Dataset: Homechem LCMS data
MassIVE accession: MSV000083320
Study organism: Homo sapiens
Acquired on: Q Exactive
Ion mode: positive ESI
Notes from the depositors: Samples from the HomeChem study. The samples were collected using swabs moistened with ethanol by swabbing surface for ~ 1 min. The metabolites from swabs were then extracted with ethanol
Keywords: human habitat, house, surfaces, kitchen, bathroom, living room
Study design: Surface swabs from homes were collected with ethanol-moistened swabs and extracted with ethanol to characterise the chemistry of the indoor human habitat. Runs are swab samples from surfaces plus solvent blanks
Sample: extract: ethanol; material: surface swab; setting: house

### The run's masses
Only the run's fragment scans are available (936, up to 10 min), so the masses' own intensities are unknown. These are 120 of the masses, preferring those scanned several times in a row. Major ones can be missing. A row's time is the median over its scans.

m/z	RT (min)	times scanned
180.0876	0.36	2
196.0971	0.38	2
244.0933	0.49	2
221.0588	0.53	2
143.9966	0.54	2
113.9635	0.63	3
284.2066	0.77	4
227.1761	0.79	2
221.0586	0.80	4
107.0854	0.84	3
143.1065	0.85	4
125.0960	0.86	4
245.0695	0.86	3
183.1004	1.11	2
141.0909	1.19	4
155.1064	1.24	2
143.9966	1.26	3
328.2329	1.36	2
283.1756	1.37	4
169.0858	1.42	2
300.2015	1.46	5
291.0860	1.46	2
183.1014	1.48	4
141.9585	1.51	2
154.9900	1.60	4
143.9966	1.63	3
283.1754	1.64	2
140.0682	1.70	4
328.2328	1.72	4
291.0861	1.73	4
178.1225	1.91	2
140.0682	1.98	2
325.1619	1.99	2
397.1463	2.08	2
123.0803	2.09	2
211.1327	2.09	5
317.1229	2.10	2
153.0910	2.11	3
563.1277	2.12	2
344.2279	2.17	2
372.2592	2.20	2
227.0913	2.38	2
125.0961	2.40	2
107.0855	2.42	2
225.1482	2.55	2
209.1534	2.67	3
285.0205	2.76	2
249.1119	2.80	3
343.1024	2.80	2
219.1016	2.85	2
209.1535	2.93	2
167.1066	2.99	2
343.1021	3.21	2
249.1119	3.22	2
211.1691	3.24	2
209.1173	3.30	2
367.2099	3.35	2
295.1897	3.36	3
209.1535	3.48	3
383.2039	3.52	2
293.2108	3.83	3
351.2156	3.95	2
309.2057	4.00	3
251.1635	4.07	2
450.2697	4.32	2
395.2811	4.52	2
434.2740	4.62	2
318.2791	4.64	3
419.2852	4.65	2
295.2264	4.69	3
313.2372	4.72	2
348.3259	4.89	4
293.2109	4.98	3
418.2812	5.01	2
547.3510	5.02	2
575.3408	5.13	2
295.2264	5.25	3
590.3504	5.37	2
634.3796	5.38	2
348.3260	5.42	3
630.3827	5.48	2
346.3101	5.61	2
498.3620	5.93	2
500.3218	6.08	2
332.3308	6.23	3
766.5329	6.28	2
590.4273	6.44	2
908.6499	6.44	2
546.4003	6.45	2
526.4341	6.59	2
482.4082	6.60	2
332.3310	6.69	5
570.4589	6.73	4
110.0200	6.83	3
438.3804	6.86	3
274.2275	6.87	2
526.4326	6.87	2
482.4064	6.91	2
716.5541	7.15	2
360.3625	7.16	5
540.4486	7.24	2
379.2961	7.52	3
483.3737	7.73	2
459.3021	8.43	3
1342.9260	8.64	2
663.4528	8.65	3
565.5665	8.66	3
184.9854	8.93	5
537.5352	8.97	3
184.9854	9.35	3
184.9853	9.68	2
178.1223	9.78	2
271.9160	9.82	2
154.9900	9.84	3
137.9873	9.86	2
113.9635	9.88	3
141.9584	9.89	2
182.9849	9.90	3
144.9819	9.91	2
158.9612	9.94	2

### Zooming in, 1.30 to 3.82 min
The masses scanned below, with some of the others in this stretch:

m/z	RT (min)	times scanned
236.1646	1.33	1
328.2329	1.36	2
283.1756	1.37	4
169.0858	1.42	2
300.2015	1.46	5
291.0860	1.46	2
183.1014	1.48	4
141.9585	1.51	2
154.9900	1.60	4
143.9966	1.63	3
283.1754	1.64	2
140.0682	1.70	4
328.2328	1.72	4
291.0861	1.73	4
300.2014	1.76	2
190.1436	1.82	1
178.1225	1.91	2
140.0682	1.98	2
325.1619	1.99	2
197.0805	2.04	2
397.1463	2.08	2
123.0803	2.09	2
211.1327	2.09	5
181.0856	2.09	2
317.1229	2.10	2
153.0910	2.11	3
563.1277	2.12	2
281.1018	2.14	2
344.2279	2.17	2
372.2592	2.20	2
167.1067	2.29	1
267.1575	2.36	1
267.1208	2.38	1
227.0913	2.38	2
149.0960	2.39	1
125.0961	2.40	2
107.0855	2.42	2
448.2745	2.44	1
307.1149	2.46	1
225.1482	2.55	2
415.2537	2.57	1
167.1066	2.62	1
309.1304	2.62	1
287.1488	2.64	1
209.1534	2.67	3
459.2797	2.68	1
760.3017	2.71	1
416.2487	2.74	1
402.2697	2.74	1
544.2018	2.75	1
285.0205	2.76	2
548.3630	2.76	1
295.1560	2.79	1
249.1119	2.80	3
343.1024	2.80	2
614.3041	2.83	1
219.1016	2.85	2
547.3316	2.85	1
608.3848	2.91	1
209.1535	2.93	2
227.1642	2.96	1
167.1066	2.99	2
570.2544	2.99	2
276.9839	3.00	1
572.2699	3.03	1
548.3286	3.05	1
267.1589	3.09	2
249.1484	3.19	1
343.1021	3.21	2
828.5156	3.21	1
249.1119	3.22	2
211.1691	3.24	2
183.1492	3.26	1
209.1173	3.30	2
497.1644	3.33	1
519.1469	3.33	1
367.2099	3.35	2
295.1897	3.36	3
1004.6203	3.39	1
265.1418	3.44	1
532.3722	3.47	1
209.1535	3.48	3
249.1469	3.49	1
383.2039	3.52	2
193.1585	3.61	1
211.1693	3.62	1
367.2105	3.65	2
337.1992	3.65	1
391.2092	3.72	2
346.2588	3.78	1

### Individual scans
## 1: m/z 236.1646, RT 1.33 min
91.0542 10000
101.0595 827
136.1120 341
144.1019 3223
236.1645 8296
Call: Likely formula C14H22NO2 ([M]+, ion C14H22NO2+).
Assigned peaks: 91.0542: C7H7+; 101.0595: C5H9O2+; 144.1019: C7H14NO2+ loss of C7H8; 236.1645: precursor
Chance of each structure for C14H22NO2 [M]+: C[N+](C)(CCCCC(=O)O)Cc1ccccc1 (in silico) (17%); other (83%)

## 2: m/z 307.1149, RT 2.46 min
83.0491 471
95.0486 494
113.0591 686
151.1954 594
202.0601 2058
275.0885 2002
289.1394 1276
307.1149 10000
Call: Likely formula C14H20O6 ([M+Na]+, ion C14H20NaO6+).
Assigned peaks: 83.0491: C5H7O+; 95.0486: C6H7O+; 113.0591: C6H9O2+; 202.0601: C10H11NaO3+•; 275.0885: C13H16NaO5+ loss of CH4O; 307.1149: precursor

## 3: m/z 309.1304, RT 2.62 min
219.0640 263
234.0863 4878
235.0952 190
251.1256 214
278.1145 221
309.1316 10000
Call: Likely formula C14H22O6 ([M+Na]+, ion C14H22NaO6+).
Assigned peaks: 234.0863: C11H15NaO4+•; 251.1256: C12H20NaO4+ loss of C2H2O2; 309.1316: precursor
Chance of each structure for C14H22O6 [M+Na]+: COc1cc(CCCO)cc(OC)c1OC(CO)CO (48%); other (52%)

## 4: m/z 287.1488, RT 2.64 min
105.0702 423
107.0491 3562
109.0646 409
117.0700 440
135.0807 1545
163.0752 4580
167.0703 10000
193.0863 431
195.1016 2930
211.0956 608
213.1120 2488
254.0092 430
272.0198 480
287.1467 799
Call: Appears at about the same time as scan 3, and together they fit one molecule, C14H22O6, as [M+Na]+ there and [M+H]+ here. Tentatively COc1cc(CCCO)cc(OC)c1OC(CO)CO (C14H22O6, [M+H]+).
Assigned peaks: 105.0702: C8H9+; 107.0491: C7H7O+; 109.0646: C7H9O+; 117.0700: C9H9+; 135.0807: C9H11O+; 167.0703: C9H11O3+; 193.0863: C11H13O3+; 195.1016: C11H15O3+ loss of C3H8O3; 211.0956: C11H15O4+ loss of C3H8O2; 213.1120: C11H17O4+ loss of C3H6O2; 287.1467: precursor
Chance of each structure for C14H22O6 [M+H]+: COc1cc(CCCO)cc(OC)c1OC(CO)CO (67%); other (33%)

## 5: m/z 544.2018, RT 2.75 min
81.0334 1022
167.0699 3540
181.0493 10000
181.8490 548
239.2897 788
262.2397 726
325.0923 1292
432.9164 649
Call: Likely formula C24H30O13 ([M+NH4]+, ion C24H34NO13+).
Assigned peaks: 81.0334: C5H5O+; 167.0699: C9H11O3+; 181.0493: C9H9O4+; 325.0923: C15H17O8+
Chance of each structure for C24H30O13 [M+NH4]+: COc1cc(C(=O)OCC2OC(Oc3c(OC)cc(CO)cc3OC)C(O)C(O)C2O)cc(OC)c1O (in silico) (18%); COc1cc(COC2OC(COC(=O)c3cc(OC)c(O)c(OC)c3)C(O)C(O)C2O)cc(OC)c1O (in silico) (3%); other (79%)

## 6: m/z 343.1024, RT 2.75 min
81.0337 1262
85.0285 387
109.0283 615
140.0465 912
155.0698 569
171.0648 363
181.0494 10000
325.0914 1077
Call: Composition C15H19O9+; not identified further. Likely class: Tannins.
Assigned peaks: 81.0337: C5H5O+; 109.0283: C6H5O2+; 155.0698: C8H11O3+; 181.0494: C9H9O4+; 325.0914: C15H17O8+ loss of H2O

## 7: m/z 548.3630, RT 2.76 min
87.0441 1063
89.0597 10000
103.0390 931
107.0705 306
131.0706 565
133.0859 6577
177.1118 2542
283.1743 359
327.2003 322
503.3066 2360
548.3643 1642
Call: Likely formula C24H50O12 ([M+NH4]+, ion C24H54NO12+). Likely class: Organooxygen compounds.
Assigned peaks: 87.0441: C4H7O2+; 89.0597: C4H9O2+; 103.0390: C4H7O3+; 131.0706: C6H11O3+; 133.0859: C6H13O3+; 177.1118: C8H17O4+; 503.3066: C22H47O12+ loss of C2H7N; 548.3643: precursor
Chance of each structure for C24H50O12 [M+NH4]+: CCOCCOCCOCCOCCOCCOCCOCCOCCOCCOCCOCCO (in silico) (13%); other (87%)

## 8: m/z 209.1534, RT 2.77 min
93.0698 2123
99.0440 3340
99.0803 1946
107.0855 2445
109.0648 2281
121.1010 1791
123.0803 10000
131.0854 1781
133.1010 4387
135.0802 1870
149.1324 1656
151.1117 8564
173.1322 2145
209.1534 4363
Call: Composition C13H21O2+; not identified further.
Assigned peaks: 93.0698: C7H9+; 99.0440: C5H7O2+; 99.0803: C6H11O+; 107.0855: C8H11+; 109.0648: C7H9O+; 121.1010: C9H13+ loss of C4H8O2; 123.0803: C8H11O+ loss of C5H10O; 131.0854: C10H11+; 133.1010: C10H13+ loss of C3H8O2; 135.0802: C9H11O+ loss of C4H10O; 149.1324: C11H17+ loss of C2H4O2; 151.1117: C10H15O+ loss of C3H6O; 173.1322: C13H17+ loss of 2 H2O; 209.1534: precursor

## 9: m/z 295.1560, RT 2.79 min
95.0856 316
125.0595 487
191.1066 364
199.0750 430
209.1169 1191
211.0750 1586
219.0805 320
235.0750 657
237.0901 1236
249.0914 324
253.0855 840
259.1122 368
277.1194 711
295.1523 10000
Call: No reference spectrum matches. No formula scored well. By mass alone: 95.0856 C7H11+.

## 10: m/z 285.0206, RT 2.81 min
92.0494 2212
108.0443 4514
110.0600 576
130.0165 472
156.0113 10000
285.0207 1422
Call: Putatively Sulfachloropyridazine (C10H9ClN4O2S, [M+H]+): Nc1ccc(S(=O)(=O)Nc2ccc(Cl)nn2)cc1.
Assigned peaks: 92.0494: C6H6N+ (piece *c1ccc(N)cc1); 108.0443: C6H6NO+; 110.0600: C6H8NO+; 130.0165: C4H5ClN3+ (piece *Nc1ccc(Cl)nn1); 156.0113: C6H6NO2S+ (piece *S(=O)(=O)c1ccc(N)cc1); 285.0207: precursor

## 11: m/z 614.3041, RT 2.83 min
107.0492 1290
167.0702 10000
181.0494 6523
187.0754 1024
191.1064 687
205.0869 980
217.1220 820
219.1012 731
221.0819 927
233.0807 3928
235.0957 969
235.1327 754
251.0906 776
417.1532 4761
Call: Likely formula C26H44O15 ([M+NH4]+, ion C26H48NO15+). A better scan would help confirm this.
Assigned peaks: 107.0492: C7H7O+; 167.0702: C9H11O3+; 181.0494: C9H9O4+; 187.0754: C12H11O2+; 191.1064: C12H15O2+; 217.1220: C14H17O2+; 219.1012: C13H15O3+; 233.0807: C13H13O4+; 235.0957: C13H15O4+; 235.1327: C14H19O3+; 251.0906: C13H15O5+

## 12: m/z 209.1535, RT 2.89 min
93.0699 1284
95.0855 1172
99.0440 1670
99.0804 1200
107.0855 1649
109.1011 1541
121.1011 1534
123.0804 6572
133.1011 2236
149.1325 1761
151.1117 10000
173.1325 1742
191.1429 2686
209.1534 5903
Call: Composition C13H21O2+; not identified further.
Assigned peaks: 93.0699: C7H9+; 95.0855: C7H11+; 99.0440: C5H7O2+; 99.0804: C6H11O+; 107.0855: C8H11+; 109.1011: C8H13+; 121.1011: C9H13+ loss of C4H8O2; 123.0804: C8H11O+ loss of C5H10O; 133.1011: C10H13+ loss of C3H8O2; 149.1325: C11H17+ loss of C2H4O2; 151.1117: C10H15O+ loss of C3H6O; 173.1325: C13H17+ loss of 2 H2O; 191.1429: C13H19O+ loss of H2O; 209.1534: precursor

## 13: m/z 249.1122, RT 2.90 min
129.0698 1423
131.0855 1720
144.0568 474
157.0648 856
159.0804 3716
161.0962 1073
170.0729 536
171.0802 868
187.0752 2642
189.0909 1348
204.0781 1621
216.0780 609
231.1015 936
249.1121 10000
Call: Composition C14H17O4+; not identified further.
Assigned peaks: 129.0698: C10H9+; 131.0855: C10H11+; 144.0568: C10H8O+•; 157.0648: C11H9O+ loss of C3H8O3; 159.0804: C11H11O+ loss of C3H6O3; 161.0962: C11H13O+ loss of C3H4O3; 170.0729: C12H10O+•; 171.0802: C12H11O+ loss of C2H6O3; 187.0752: C12H11O2+ loss of C2H6O2; 189.0909: C12H13O2+ loss of C2H4O2; 204.0781: C12H12O3+•; 216.0780: C13H12O3+•; 231.1015: C14H15O3+ loss of H2O; 249.1121: precursor

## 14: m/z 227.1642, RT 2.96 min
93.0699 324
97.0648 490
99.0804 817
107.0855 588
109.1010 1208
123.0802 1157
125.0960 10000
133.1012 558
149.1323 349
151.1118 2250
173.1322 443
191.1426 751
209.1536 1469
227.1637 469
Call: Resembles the [M+H-H2O]+ spectrum of 10-Hydroxydecanoic acid (O=C(O)CCCCCCCCCO, m/z 171.1380); the precursor differs by +C3H4O. That gives C13H23O3+. Treat the relationship as a lead only.
Assigned peaks: 93.0699: C7H9+; 97.0648: C6H9O+; 99.0804: C6H11O+; 107.0855: C8H11+; 109.1010: C8H13+; 123.0802: C8H11O+; 125.0960: C8H13O+; 151.1118: C10H15O+ loss of C3H8O2; 191.1426: C13H19O+ loss of 2 H2O; 209.1536: C13H21O2+ loss of H2O; 227.1637: precursor

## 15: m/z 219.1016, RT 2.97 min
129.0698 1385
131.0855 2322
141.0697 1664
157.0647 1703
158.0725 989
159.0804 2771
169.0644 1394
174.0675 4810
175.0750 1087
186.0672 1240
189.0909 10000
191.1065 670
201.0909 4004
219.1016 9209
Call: Composition C13H15O3+; not identified further.
Assigned peaks: 129.0698: C10H9+ loss of C3H6O3; 131.0855: C10H11+ loss of C3H4O3; 141.0697: C11H9+ loss of C2H6O3; 157.0647: C11H9O+ loss of C2H6O2; 159.0804: C11H11O+ loss of C2H4O2; 169.0644: C12H9O+; 174.0675: C11H10O2+•; 175.0750: C11H11O2+ loss of C2H4O; 186.0672: C12H10O2+•; 189.0909: C12H13O2+ loss of CH2O; 191.1065: C12H15O2+ loss of CO; 201.0909: C13H13O2+ loss of H2O; 219.1016: precursor

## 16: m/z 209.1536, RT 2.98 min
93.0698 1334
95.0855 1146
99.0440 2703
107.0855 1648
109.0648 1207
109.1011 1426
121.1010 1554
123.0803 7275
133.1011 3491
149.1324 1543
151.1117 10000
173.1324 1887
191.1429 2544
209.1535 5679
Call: Composition C13H21O2+; not identified further.
Assigned peaks: 93.0698: C7H9+; 95.0855: C7H11+; 99.0440: C5H7O2+; 107.0855: C8H11+; 109.0648: C7H9O+; 109.1011: C8H13+; 121.1010: C9H13+ loss of C4H8O2; 123.0803: C8H11O+ loss of C5H10O; 133.1011: C10H13+ loss of C3H8O2; 149.1324: C11H17+ loss of C2H4O2; 151.1117: C10H15O+ loss of C3H6O; 173.1324: C13H17+ loss of 2 H2O; 191.1429: C13H19O+ loss of H2O; 209.1535: precursor

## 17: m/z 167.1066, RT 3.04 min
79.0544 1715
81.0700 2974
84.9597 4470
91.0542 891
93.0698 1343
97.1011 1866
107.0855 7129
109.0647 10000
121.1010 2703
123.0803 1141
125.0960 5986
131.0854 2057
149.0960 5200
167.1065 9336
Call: Composition C10H15O2+; not identified further.
Assigned peaks: 79.0544: C6H7+ loss of C4H8O2; 81.0700: C6H9+ loss of C4H6O2; 91.0542: C7H7+ loss of C3H8O2; 93.0698: C7H9+ loss of C3H6O2; 97.1011: C7H13+ loss of C3H2O2; 107.0855: C8H11+ loss of C2H4O2; 109.0647: C7H9O+ loss of C3H6O; 121.1010: C9H13+ loss of CH2O2; 123.0803: C8H11O+ loss of C2H4O; 125.0960: C8H13O+ loss of C2H2O; 131.0854: C10H11+ loss of 2 H2O; 149.0960: C10H13O+ loss of H2O; 167.1065: precursor

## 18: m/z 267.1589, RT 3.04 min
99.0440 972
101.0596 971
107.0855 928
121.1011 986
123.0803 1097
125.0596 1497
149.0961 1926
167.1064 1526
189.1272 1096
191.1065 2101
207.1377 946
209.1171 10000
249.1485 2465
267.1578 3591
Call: Composition C15H23O4+; not identified further.
Assigned peaks: 99.0440: C5H7O2+; 101.0596: C5H9O2+; 107.0855: C8H11+; 121.1011: C9H13+; 123.0803: C8H11O+; 125.0596: C7H9O2+; 149.0961: C10H13O+; 167.1064: C10H15O2+; 189.1272: C13H17O+ loss of C2H6O3; 191.1065: C12H15O2+ loss of C3H8O2; 207.1377: C13H19O2+ loss of C2H4O2; 209.1171: C12H17O3+ loss of C3H6O; 249.1485: C15H21O3+ loss of H2O; 267.1578: precursor

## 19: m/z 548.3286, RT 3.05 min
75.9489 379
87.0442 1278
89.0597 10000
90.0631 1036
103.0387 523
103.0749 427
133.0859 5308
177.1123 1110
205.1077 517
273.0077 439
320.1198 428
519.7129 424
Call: Likely formula C23H46O13 ([M+NH4]+, ion C23H50NO13+).
Assigned peaks: 87.0442: C4H7O2+; 89.0597: C4H9O2+; 103.0387: C4H7O3+; 103.0749: C5H11O2+; 133.0859: C6H13O3+; 177.1123: C8H17O4+; 205.1077: C9H17O5+; 320.1198: C9H22NO11+
Chance of each structure for C23H46O13 [M+NH4]+: O=C(O)CCOCCOCCOCCOCCOCCOCCOCCOCCOCCOCCO (20%); COC(=O)COCCOCCOCCOCCOCCOCCOCCOCCOCCOCCO (12%); O=COCCOCCOCCOCCOCCOCCOCCOCCOCCOCCOCCO (in silico) (11%); other (57%)

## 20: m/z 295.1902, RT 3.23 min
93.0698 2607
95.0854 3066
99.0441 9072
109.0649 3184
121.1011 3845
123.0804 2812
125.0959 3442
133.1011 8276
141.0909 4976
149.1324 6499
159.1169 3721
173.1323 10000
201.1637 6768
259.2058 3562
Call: Likely formula C17H26O4 ([M+H]+, ion C17H27O4+).
Assigned peaks: 93.0698: C7H9+; 95.0854: C7H11+; 99.0441: C5H7O2+; 109.0649: C7H9O+; 121.1011: C9H13+; 123.0804: C8H11O+; 125.0959: C8H13O+; 133.1011: C10H13+; 141.0909: C8H13O2+; 149.1324: C11H17+; 159.1169: C12H15+; 173.1323: C13H17+; 201.1637: C15H21+ loss of C2H6O4

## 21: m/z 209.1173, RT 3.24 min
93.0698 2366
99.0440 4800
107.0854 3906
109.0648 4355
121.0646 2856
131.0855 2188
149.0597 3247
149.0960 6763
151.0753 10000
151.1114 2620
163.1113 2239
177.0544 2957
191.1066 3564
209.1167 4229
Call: Composition C12H17O3+; not identified further.
Assigned peaks: 93.0698: C7H9+; 99.0440: C5H7O2+; 107.0854: C8H11+; 109.0648: C7H9O+; 121.0646: C8H9O+ loss of C4H8O2; 131.0855: C10H11+ loss of C2H6O3; 149.0597: C9H9O2+ loss of C3H8O; 149.0960: C10H13O+ loss of C2H4O2; 151.0753: C9H11O2+ loss of C3H6O; 151.1114: C10H15O+ loss of C2H2O2; 163.1113: C11H15O+ loss of CH2O2; 191.1066: C12H15O2+ loss of H2O; 209.1167: precursor

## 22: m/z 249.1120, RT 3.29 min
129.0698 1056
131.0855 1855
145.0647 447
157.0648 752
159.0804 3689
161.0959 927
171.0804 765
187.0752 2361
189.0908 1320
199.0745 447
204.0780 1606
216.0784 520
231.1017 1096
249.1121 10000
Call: Composition C14H17O4+; not identified further.
Assigned peaks: 129.0698: C10H9+; 131.0855: C10H11+; 145.0647: C10H9O+; 157.0648: C11H9O+ loss of C3H8O3; 159.0804: C11H11O+ loss of C3H6O3; 161.0959: C11H13O+ loss of C3H4O3; 171.0804: C12H11O+ loss of C2H6O3; 187.0752: C12H11O2+ loss of C2H6O2; 189.0908: C12H13O2+ loss of C2H4O2; 199.0745: C13H11O2+; 204.0780: C12H12O3+•; 216.0784: C13H12O3+•; 231.1017: C14H15O3+ loss of H2O; 249.1121: precursor

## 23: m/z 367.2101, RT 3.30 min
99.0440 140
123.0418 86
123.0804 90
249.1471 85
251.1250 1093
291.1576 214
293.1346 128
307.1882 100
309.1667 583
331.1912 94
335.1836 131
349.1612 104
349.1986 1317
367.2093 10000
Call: Likely formula C18H32O6 ([M+Na]+, ion C18H32NaO6+).
Assigned peaks: 99.0440: C5H7O2+; 123.0418: C5H8NaO2+; 123.0804: C8H11O+; 251.1250: C12H20NaO4+; 291.1576: C15H24NaO4+ loss of C3H8O2; 307.1882: C16H28NaO4+ loss of C2H4O2; 309.1667: C15H26NaO5+ loss of C3H6O; 335.1836: C17H28NaO5+ loss of CH4O; 349.1986: C18H30NaO5+ loss of H2O; 367.2093: precursor

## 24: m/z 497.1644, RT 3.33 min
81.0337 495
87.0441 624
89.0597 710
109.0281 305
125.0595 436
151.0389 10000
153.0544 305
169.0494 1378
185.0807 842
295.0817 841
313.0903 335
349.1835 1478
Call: Tentatively COc1cc(C(=O)OCC2OC(Oc3cc(OC)c(OC)c(OC)c3)C(O)C(O)C2O)ccc1O or a related isomer (C23H28O12, [M+H]+). Likely class: Tannins.
Assigned peaks: 81.0337: C5H5O+; 87.0441: C4H7O2+; 89.0597: C4H9O2+; 125.0595: C7H9O2+; 151.0389: C8H7O3+; 169.0494: C8H9O4+; 185.0807: C9H13O4+; 295.0817: C14H15O7+

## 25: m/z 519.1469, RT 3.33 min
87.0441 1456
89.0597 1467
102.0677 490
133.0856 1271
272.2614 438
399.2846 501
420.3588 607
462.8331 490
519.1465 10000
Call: Comes out with scan 24, and together they fit one molecule, C23H28O12, as [M+H]+ there and [M+Na]+ here. The ion is then C23H28NaO12+.
Assigned peaks: 87.0441: C4H7O2+; 89.0597: C4H9O2+; 133.0856: C6H13O3+; 519.1465: precursor

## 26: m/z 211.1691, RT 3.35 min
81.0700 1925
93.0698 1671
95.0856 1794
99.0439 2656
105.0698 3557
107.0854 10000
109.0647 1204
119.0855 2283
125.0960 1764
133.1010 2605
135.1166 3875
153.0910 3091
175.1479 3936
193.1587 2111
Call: Likely formula C13H22O2 ([M+H]+, ion C13H23O2+).
Assigned peaks: 81.0700: C6H9+; 93.0698: C7H9+; 95.0856: C7H11+; 99.0439: C5H7O2+; 105.0698: C8H9+; 107.0854: C8H11+; 109.0647: C7H9O+; 125.0960: C8H13O+ loss of C5H10O; 133.1010: C10H13+; 135.1166: C10H15+ loss of C3H8O2; 153.0910: C9H13O2+ loss of C4H10; 175.1479: C13H19+ loss of 2 H2O; 193.1587: C13H21O+ loss of H2O
Chance of each structure for C13H22O2 [M+H]+: CC(=O)CCC=C(C)CCC(=O)C(C)C (in silico) (9%); C=C1CCC(O)C(C)(C)C1CCC(C)=O (7%); 4-(4-hydroxy-2,6,6-trimethylcyclohexen-1-yl)butan-2-one, CC(=O)CCC1=C(C)CC(O)CC1(C)C (4%); other (80%)

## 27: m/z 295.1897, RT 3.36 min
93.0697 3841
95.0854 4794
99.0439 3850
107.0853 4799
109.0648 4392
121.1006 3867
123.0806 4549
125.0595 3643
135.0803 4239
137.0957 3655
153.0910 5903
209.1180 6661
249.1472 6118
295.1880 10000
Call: Ion formula probably C17H27O4+.
Assigned peaks: 93.0697: C7H9+; 95.0854: C7H11+; 99.0439: C5H7O2+; 107.0853: C8H11+; 109.0648: C7H9O+; 121.1006: C9H13+; 123.0806: C8H11O+; 125.0595: C7H9O2+; 135.0803: C9H11O+; 137.0957: C9H13O+; 153.0910: C9H13O2+; 209.1180: C12H17O3+ loss of C5H10O; 295.1880: precursor

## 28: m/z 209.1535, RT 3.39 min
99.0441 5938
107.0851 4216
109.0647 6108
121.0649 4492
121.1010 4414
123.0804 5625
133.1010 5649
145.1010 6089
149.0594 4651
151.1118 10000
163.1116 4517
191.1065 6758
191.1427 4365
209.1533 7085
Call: Likely formula C13H20O2 ([M+H]+, ion C13H21O2+).
Assigned peaks: 99.0441: C5H7O2+; 107.0851: C8H11+; 109.0647: C7H9O+; 121.0649: C8H9O+ loss of C5H12O; 121.1010: C9H13+ loss of C4H8O2; 123.0804: C8H11O+ loss of C5H10O; 133.1010: C10H13+ loss of C3H8O2; 145.1010: C11H13+; 151.1118: C10H15O+ loss of C3H6O; 163.1116: C11H15O+ loss of C2H6O; 191.1427: C13H19O+ loss of H2O; 209.1533: precursor

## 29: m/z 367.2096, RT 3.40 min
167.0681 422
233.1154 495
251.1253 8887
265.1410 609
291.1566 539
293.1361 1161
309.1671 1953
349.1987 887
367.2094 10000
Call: Likely formula C18H32O6 ([M+Na]+, ion C18H32NaO6+).
Assigned peaks: 167.0681: C7H12NaO3+; 233.1154: C12H18NaO3+; 251.1253: C12H20NaO4+; 265.1410: C13H22NaO4+; 291.1566: C15H24NaO4+ loss of C3H8O2; 293.1361: C14H22NaO5+ loss of C4H10O; 309.1671: C15H26NaO5+ loss of C3H6O; 349.1987: C18H30NaO5+ loss of H2O; 367.2094: precursor

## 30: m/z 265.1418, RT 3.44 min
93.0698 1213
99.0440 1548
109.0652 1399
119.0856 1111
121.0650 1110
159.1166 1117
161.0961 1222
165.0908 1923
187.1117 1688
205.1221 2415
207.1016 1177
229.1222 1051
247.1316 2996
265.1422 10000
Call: Composition C15H21O4+; not identified further.
Assigned peaks: 93.0698: C7H9+; 99.0440: C5H7O2+; 109.0652: C7H9O+; 119.0856: C9H11+; 121.0650: C8H9O+; 159.1166: C12H15+; 161.0961: C11H13O+; 165.0908: C10H13O2+; 187.1117: C13H15O+ loss of C2H6O3; 205.1221: C13H17O2+ loss of C2H4O2; 207.1016: C12H15O3+ loss of C3H6O; 229.1222: C15H17O2+ loss of 2 H2O; 265.1422: precursor

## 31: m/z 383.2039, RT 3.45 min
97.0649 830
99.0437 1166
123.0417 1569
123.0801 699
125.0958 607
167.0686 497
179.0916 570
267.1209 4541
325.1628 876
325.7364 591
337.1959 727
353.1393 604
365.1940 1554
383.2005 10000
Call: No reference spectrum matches. Candidate ion formulas, none certain: C18H32NaO7+ 0.84. If right, neutral C18H32O7, [M+Na]+. Under C18H32NaO7+: assigned ions: 365.1940 C18H30NaO6+, 325.1628 C15H26NaO6+, 267.1209 C12H20NaO5+, 179.0916 C7H15O5+, 167.0686 C7H12NaO3+, 125.0958 C8H13O+, 123.0801 C8H11O+, 123.0417 C5H8NaO2+, 99.0437 C5H7O2+, 97.0649 C6H9O+. Losses from the precursor: H2O to 365.1940.

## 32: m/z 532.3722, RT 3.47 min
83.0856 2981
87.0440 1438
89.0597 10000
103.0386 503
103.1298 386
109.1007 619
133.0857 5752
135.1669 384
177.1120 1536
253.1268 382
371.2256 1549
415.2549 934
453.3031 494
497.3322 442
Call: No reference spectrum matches. No formula scored well. By mass alone: 133.0857 C6H13O3+, 109.1007 C8H13+, 103.0386 C4H7O3+, 89.0597 C4H9O2+, 87.0440 C4H7O2+, 83.0856 C6H11+. Often a marker: 133.0857 (polyethylene glycol unit), 89.0597 (polyethylene glycol unit); isomers are possible.

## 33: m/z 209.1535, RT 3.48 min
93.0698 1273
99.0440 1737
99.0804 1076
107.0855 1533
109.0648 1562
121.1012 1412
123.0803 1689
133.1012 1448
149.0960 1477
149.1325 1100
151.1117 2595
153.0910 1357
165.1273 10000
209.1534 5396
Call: Composition C13H21O2+; not identified further.
Assigned peaks: 93.0698: C7H9+; 99.0440: C5H7O2+; 99.0804: C6H11O+; 107.0855: C8H11+; 109.0648: C7H9O+; 121.1012: C9H13+ loss of C4H8O2; 123.0803: C8H11O+ loss of C5H10O; 133.1012: C10H13+ loss of C3H8O2; 149.0960: C10H13O+ loss of C3H8O; 149.1325: C11H17+ loss of C2H4O2; 151.1117: C10H15O+ loss of C3H6O; 153.0910: C9H13O2+ loss of C4H8; 165.1273: C11H17O+ loss of C2H4O; 209.1534: precursor

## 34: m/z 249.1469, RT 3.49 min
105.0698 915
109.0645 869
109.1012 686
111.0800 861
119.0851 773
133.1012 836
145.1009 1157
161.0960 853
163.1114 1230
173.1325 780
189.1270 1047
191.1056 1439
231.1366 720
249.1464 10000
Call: Ion formula probably C13H22NaO3+. This ion alone may not settle the call.
Assigned peaks: 105.0698: C8H9+; 109.0645: C7H9O+; 109.1012: C8H13+; 111.0800: C7H11O+; 119.0851: C9H11+; 133.1012: C10H13+; 145.1009: C11H13+; 161.0960: C11H13O+; 163.1114: C11H15O+; 173.1325: C13H17+; 189.1270: C13H17O+; 249.1464: precursor

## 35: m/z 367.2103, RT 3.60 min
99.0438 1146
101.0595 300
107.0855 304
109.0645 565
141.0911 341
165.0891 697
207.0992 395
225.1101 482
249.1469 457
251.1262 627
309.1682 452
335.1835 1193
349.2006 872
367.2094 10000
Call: Ion formula probably C20H31O6+. A better scan would help confirm this.
Assigned peaks: 99.0438: C5H7O2+; 101.0595: C5H9O2+; 107.0855: C8H11+; 109.0645: C7H9O+; 141.0911: C8H13O2+; 349.2006: C20H29O5+ loss of H2O; 367.2094: precursor

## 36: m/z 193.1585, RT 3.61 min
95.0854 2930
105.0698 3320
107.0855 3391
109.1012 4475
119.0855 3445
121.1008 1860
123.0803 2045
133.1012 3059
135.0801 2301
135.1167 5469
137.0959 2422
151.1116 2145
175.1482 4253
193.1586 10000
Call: Composition C13H21O+; not identified further.
Assigned peaks: 95.0854: C7H11+ loss of C6H10O; 105.0698: C8H9+ loss of C5H12O; 107.0855: C8H11+ loss of C5H10O; 109.1012: C8H13+ loss of C5H8O; 119.0855: C9H11+ loss of C4H10O; 121.1008: C9H13+ loss of C4H8O; 123.0803: C8H11O+ loss of C5H10; 133.1012: C10H13+ loss of C3H8O; 135.0801: C9H11O+ loss of C4H10; 135.1167: C10H15+ loss of C3H6O; 137.0959: C9H13O+ loss of C4H8; 151.1116: C10H15O+ loss of C3H6; 175.1482: C13H19+ loss of H2O; 193.1586: precursor

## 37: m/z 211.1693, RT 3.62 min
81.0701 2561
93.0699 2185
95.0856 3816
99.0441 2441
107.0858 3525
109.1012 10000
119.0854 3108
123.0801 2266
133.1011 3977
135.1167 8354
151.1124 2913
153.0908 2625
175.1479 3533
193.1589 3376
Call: Composition C13H23O2+; not identified further.
Assigned peaks: 81.0701: C6H9+; 93.0699: C7H9+; 95.0856: C7H11+; 99.0441: C5H7O2+; 107.0858: C8H11+; 109.1012: C8H13+; 123.0801: C8H11O+ loss of C5H12O; 133.1011: C10H13+; 135.1167: C10H15+ loss of C3H8O2; 151.1124: C10H15O+ loss of C3H8O; 153.0908: C9H13O2+ loss of C4H10; 175.1479: C13H19+ loss of 2 H2O; 193.1589: C13H21O+ loss of H2O

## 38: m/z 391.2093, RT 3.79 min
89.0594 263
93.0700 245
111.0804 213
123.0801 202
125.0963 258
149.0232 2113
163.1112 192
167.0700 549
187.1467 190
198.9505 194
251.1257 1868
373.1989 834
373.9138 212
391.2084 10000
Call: Likely formula C20H32O6 ([M+Na]+, ion C20H32NaO6+).
Assigned peaks: 89.0594: C4H9O2+; 93.0700: C7H9+; 111.0804: C7H11O+; 123.0801: C8H11O+; 125.0963: C8H13O+; 149.0232: C8H5O3+; 163.1112: C11H15O+; 167.0700: C9H11O3+; 251.1257: C12H20NaO4+; 373.1989: C20H30NaO5+ loss of H2O; 391.2084: precursor
Chance of each structure for C20H32O6 [M+Na]+: Platenolide A, CCC1CC(C)C(=O)C=CC=CCC(C)OC(=O)CC(O)C(OC)C1O (8%); CC(=CC(=O)O)C=C(C)CC(C)(O)CCCCC1CC(O)C(C)C(=O)O1 (in silico) (5%); other (87%)

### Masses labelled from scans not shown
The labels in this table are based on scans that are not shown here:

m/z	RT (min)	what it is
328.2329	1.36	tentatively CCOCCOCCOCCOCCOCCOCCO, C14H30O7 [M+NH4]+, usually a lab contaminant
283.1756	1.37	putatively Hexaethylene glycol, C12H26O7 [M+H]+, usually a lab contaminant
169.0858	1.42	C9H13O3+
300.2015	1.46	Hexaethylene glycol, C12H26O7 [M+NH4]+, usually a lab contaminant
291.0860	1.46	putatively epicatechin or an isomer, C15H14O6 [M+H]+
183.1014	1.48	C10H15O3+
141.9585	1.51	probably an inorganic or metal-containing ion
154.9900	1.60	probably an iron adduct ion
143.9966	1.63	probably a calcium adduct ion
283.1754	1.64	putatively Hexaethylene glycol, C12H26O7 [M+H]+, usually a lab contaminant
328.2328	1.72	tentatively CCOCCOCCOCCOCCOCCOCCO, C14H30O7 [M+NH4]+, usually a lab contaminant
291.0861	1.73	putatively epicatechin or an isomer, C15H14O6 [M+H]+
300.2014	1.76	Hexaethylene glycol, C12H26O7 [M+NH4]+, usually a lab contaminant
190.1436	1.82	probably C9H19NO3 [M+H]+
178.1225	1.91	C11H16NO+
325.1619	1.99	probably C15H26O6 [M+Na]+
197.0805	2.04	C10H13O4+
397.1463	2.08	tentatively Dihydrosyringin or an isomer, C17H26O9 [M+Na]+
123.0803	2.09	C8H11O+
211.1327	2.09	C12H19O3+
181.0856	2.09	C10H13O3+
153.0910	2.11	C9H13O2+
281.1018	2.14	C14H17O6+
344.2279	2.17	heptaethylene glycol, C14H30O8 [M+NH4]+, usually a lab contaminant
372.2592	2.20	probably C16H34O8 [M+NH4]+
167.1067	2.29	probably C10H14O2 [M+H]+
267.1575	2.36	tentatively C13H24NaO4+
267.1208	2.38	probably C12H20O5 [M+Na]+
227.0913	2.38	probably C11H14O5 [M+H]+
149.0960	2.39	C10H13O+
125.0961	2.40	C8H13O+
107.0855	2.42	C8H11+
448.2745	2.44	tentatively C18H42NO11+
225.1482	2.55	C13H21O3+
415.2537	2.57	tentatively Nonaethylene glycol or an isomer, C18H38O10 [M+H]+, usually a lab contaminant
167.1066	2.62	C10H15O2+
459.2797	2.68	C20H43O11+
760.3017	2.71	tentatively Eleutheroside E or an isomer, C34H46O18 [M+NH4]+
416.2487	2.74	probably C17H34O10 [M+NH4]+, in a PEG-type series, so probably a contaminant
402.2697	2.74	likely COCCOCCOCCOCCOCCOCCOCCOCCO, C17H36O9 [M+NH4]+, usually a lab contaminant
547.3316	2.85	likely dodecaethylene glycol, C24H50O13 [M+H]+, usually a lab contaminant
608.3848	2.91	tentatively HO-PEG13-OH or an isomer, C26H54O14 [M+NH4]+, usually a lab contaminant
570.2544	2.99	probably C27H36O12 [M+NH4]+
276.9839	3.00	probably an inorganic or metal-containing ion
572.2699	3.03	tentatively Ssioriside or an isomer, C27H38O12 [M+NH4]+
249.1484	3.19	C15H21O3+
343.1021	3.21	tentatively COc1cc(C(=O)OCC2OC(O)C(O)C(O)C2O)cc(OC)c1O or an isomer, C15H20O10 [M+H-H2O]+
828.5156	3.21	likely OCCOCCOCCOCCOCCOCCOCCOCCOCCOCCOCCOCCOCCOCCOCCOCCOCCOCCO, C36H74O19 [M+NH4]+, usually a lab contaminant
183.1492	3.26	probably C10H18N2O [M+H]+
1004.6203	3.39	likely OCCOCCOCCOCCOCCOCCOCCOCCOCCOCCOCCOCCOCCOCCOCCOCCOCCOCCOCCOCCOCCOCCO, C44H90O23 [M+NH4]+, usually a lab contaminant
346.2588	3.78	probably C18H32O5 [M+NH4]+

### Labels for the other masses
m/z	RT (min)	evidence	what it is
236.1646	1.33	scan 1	probably C14H22NO2 [M]+
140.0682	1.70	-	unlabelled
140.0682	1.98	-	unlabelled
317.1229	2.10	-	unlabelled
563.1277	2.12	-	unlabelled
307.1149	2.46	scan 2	probably C14H20O6 [M+Na]+
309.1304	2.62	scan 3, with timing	probably [M+Na]+ of the molecule that gives 287.1488 (tentatively COc1cc(CCCO)cc(OC)c1OC(CO)CO)
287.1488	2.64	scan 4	tentatively COc1cc(CCCO)cc(OC)c1OC(CO)CO, C14H22O6 [M+H]+
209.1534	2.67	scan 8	C13H21O2+
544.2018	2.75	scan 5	probably C24H30O13 [M+NH4]+
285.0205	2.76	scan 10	putatively Sulfachloropyridazine, C10H9ClN4O2S [M+H]+, often an added standard
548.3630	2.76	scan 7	probably C24H50O12 [M+NH4]+
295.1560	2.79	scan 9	unlabelled
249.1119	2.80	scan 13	C14H17O4+
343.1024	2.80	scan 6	C15H19O9+
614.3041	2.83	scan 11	probably C26H44O15 [M+NH4]+
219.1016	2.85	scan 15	C13H15O3+
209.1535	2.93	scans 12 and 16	C13H21O2+
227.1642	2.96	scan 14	C13H23O3+
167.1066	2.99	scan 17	C10H15O2+
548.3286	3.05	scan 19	probably C23H46O13 [M+NH4]+, in a PEG-type series, so probably a contaminant
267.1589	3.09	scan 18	C15H23O4+
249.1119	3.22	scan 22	C14H17O4+
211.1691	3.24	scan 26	probably C13H22O2 [M+H]+
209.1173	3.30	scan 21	C12H17O3+
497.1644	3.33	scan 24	tentatively COc1cc(C(=O)OCC2OC(Oc3cc(OC)c(OC)c(OC)c3)C(O)C(O)C2O)ccc1O or an isomer, C23H28O12 [M+H]+
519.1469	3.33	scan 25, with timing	probably [M+Na]+ of the molecule that gives 497.1644 (C23H28O12)
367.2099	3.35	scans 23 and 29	probably C18H32O6 [M+Na]+
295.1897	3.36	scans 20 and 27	probably C17H26O4 [M+H]+
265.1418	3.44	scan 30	C15H21O4+
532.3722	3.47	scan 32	unlabelled
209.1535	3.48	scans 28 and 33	probably C13H20O2 [M+H]+
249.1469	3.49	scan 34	tentatively C13H22NaO3+
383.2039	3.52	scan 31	unlabelled
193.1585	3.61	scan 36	C13H21O+
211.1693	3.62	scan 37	C13H23O2+
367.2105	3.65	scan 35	tentatively C20H31O6+
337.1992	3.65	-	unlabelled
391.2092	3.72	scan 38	probably C20H32O6 [M+Na]+

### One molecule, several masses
- At 2.64 min, 2 masses probably come from one molecule, tentatively COc1cc(CCCO)cc(OC)c1OC(CO)CO (C14H22O6): 287.1488 [M+H]+ and 309.1304 [M+Na]+.
- At 3.33 min, 2 masses probably come from one molecule, tentatively COc1cc(C(=O)OCC2OC(Oc3cc(OC)c(OC)c(OC)c3)C(O)C(O)C2O)ccc1O or an isomer (C23H28O12): 497.1644 [M+H]+ and 519.1469 [M+Na]+.